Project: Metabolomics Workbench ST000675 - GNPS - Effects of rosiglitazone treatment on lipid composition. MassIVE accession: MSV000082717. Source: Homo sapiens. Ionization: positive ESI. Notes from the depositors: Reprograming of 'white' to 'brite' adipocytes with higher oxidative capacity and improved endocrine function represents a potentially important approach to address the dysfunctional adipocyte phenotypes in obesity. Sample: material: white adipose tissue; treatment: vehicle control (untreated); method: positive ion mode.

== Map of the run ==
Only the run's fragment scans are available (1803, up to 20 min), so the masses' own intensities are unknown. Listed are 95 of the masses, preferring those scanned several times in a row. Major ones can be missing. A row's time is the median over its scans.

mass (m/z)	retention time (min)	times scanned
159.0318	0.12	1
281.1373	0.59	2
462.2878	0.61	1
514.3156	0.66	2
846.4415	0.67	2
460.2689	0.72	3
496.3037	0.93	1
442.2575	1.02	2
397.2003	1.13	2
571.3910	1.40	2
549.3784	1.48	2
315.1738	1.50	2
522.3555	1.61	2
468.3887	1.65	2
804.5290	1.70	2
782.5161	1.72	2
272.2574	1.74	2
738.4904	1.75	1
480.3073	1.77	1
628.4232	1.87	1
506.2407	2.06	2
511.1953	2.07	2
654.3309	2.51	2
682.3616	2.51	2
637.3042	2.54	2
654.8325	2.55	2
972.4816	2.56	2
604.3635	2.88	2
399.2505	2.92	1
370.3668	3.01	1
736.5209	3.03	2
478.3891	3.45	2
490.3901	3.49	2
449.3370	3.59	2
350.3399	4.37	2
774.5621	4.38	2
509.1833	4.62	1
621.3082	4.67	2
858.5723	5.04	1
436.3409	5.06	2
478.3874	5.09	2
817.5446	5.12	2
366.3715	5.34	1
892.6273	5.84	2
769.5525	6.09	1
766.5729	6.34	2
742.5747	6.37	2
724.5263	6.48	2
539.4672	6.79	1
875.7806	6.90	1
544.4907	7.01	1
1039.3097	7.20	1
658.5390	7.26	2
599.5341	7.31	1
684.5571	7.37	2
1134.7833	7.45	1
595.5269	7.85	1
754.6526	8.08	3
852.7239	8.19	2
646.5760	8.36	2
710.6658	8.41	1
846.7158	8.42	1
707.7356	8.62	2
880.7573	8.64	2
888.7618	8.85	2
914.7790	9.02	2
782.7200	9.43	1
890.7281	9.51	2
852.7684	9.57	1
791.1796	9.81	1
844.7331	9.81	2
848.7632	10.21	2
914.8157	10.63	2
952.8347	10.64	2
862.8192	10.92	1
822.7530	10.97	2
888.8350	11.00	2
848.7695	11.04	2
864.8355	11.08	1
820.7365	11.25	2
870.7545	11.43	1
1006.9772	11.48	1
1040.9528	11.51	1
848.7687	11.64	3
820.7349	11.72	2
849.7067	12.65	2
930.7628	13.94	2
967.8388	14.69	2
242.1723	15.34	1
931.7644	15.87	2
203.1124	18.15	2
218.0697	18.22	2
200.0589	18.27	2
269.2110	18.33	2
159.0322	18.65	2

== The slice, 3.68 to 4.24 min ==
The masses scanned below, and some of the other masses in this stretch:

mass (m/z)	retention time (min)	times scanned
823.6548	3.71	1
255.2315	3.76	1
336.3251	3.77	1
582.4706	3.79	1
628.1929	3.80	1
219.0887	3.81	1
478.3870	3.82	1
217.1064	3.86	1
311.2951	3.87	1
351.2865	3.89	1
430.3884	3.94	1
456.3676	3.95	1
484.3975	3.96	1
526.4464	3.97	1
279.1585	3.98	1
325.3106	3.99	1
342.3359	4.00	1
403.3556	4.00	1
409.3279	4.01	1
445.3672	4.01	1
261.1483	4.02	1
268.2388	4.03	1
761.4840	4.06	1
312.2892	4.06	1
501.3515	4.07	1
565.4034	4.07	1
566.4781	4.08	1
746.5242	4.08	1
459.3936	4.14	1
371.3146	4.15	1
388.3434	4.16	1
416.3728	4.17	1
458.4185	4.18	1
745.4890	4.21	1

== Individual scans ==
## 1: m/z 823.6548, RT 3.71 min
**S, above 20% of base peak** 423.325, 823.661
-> Best ion formula, uncertain: C54H88NaO4+. A better scan would help confirm this.

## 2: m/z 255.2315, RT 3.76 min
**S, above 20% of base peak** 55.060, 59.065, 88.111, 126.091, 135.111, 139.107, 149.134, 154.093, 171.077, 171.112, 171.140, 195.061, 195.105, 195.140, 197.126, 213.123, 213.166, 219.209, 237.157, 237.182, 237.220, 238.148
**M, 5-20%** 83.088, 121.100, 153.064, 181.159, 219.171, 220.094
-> Best ion formula, uncertain: C16H31O2+.

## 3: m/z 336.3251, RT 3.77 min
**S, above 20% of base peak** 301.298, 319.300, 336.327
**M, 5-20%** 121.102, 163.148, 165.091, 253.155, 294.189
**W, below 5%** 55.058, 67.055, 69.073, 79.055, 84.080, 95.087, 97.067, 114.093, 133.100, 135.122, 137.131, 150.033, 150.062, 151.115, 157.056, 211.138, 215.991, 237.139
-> Best ion formula, uncertain: C22H42NO+.
Peaks: 336.327 = C22H42NO+ (precursor); 319.300 = C22H39O+ (loss of NH3); 163.148 = C12H19+; 121.102 = C9H13+; 84.080 = C5H10N+

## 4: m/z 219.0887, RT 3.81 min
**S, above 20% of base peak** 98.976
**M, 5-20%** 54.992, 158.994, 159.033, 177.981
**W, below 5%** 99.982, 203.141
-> Reads as metal adduct ion.

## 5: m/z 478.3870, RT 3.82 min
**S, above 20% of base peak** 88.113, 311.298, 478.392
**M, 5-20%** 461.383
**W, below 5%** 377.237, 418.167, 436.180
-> Best ion formula, uncertain: C29H52NO4+. A better scan would help confirm this.

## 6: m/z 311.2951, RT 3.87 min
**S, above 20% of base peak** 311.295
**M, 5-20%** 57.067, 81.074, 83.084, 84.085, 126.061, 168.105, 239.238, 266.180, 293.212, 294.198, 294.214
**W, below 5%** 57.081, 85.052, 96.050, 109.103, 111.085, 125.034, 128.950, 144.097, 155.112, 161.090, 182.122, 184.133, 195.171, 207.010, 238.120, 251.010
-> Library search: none. No confident formula.

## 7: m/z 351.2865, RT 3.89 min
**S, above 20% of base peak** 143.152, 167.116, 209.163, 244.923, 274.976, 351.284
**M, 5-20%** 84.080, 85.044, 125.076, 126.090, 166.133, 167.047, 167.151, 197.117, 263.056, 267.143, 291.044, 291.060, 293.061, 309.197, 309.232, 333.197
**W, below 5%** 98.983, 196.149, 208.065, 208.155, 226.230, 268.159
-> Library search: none. No confident formula. Low-mass fragments fit 84.080 C5H10N+.

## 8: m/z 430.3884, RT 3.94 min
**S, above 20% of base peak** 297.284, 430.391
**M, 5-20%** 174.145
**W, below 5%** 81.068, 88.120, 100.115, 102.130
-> The ion is C25H52NO4+. A better scan would help confirm this.

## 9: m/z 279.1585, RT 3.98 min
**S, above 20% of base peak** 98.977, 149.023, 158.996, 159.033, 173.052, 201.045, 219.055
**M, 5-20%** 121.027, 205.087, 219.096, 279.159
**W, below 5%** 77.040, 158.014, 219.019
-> Reads as calcium adduct ion (CaC10H27N2O4+).

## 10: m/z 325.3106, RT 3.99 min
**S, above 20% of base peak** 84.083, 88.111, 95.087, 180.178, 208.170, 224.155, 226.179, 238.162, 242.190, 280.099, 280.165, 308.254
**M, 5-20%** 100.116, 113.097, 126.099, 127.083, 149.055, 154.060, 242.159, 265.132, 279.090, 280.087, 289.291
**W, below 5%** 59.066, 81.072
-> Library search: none. No confident formula. Mass differences fit 2 H2O to 289.291. Low-mass fragments fit 113.097 C7H13O+.

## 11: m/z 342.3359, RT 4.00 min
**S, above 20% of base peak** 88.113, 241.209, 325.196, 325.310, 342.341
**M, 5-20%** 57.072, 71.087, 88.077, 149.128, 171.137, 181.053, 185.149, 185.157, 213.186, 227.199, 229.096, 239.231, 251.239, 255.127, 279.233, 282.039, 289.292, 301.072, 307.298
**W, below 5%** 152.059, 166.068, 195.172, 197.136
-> The ion is C21H44NO2+.

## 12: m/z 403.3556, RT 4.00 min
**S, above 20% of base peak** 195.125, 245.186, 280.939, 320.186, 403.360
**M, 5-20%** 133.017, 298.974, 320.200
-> Best ion formula, uncertain: C27H47O2+. A better scan would help confirm this.

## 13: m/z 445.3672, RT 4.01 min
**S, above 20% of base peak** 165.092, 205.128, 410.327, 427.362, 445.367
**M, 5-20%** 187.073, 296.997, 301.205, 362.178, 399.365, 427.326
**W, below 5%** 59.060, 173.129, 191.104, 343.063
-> The ion is C29H49O3+. A better scan would help confirm this.

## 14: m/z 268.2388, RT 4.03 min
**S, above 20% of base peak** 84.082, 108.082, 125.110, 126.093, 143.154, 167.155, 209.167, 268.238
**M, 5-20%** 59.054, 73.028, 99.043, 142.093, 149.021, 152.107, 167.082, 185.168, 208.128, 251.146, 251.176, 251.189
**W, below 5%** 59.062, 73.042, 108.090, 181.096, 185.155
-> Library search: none. No confident formula. Low-mass fragments fit 167.155 C10H19N2+, 143.154 C8H19N2+, 108.082 C7H10N+.

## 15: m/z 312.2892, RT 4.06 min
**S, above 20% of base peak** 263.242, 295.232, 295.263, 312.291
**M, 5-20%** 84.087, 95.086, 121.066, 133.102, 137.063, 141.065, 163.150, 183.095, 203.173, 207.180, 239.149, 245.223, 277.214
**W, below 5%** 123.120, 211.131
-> The ion is C19H38NO2+.

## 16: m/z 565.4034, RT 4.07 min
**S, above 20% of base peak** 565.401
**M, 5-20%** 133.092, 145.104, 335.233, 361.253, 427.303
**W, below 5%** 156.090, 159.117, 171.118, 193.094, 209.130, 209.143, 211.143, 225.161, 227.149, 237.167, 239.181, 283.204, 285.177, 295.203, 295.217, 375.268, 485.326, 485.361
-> The ion is C40H53O2+. A better scan would help confirm this.

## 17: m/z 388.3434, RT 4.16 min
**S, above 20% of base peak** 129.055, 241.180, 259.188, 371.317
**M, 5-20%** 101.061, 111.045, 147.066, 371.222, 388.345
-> [M+NH4]+ of C22H42O4, probably Di(2-ethylhexyl) adipate, CCCCC(CC)COC(=O)CCCCC(=O)OCC(CC)CCCC. Class: Fatty Acyls.
Peaks: 388.345 = C22H46NO4+ (precursor); 371.317 = C22H43O4+ (loss of NH3); 147.066 = C6H11O4+; 129.055 = C6H9O3+; 111.045 = C6H7O2+; 101.061 = C5H9O2+
Structure candidates for C22H42O4 [M+NH4]+, most likely first: Di(2-ethylhexyl) adipate, CCCCC(CC)COC(=O)CCCCC(=O)OCC(CC)CCCC 85%; Dioctyl adipate, CCCCCCCCOC(=O)CCCCC(=O)OCCCCCCCC 7%; other 8%

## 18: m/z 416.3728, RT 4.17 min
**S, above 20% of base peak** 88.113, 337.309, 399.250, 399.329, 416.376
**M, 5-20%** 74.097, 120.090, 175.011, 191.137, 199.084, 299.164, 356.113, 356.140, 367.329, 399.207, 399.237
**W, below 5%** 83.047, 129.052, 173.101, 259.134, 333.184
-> Best ion formula, uncertain: C24H50NO4+. A better scan would help confirm this.

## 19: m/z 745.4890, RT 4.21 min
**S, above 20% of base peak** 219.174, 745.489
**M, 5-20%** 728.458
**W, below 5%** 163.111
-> [M+NH4]+ of C44H61N3O6; best candidate, uncertain: CC(C)(C)c1cc(Cn2c(=O)n(Cc3cc(C(C)(C)C)c(O)c(C(C)(C)C)c3)c(=O)n(Cc3cc(C(C)(C)C)c(O)c(C(C)(C)C)c3)c2=O)ccc1O. Class: Benzene and substituted derivatives.
Peaks: 745.489 = C44H65N4O6+ (precursor); 219.174 = C15H23O+
Structure candidates for C44H61N3O6 [M+NH4]+, most likely first: CC(C)(C)c1cc(Cn2c(=O)n(Cc3cc(C(C)(C)C)c(O)c(C(C)(C)C)c3)c(=O)n(Cc3cc(C(C)(C)C)c(O)c(C(C)(C)C)c3)c2=O)ccc1O 67%; other 33%

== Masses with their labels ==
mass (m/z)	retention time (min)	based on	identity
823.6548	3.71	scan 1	tentatively C54H88NaO4+
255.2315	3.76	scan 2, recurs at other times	tentatively C16H31O2+ (perhaps background, or a peak's tail)
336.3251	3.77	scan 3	tentatively C22H42NO+
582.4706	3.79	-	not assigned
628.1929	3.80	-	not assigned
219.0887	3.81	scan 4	probably a metal adduct ion
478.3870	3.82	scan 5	tentatively C29H52NO4+
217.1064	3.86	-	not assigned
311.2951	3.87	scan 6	not assigned
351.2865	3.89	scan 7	not assigned
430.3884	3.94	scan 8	probably C25H52NO4+
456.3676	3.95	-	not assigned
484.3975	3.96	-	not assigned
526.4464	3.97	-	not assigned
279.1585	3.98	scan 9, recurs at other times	probably a calcium adduct ion (perhaps background, or a peak's tail)
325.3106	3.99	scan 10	not assigned
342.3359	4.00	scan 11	probably C21H44NO2+
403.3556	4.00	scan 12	tentatively C27H47O2+
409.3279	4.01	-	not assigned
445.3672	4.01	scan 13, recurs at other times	probably C29H49O3+ (perhaps background, or a peak's tail)
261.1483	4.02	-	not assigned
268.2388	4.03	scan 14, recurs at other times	not assigned (perhaps background, or a peak's tail)
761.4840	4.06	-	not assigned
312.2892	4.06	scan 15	probably C19H38NO2+
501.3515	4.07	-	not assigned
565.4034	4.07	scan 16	probably C40H53O2+
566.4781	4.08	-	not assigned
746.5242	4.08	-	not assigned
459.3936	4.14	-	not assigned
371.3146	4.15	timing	probably [M+H]+ of the molecule that gives 388.3434 (likely Di(2-ethylhexyl) adipate), usually a lab contaminant
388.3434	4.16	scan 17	likely Di(2-ethylhexyl) adipate, C22H42O4 [M+NH4]+, usually a lab contaminant
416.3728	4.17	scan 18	tentatively C24H50NO4+
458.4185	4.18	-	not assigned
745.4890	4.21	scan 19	tentatively CC(C)(C)c1cc(Cn2c(=O)n(Cc3cc(C(C)(C)C)c(O)c(C(C)(C)C)c3)c(=O)n(Cc3cc(C(C)(C)C)c(O)c(C(C)(C)C)c3)c2=O)ccc1O, C44H61N3O6 [M+NH4]+, usually a lab contaminant

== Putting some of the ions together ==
- At 4.16 min, 2 masses probably come from one molecule, likely Di(2-ethylhexyl) adipate (C22H42O4), usually a lab contaminant: 388.3434 [M+NH4]+ and 371.3146 [M+H]+.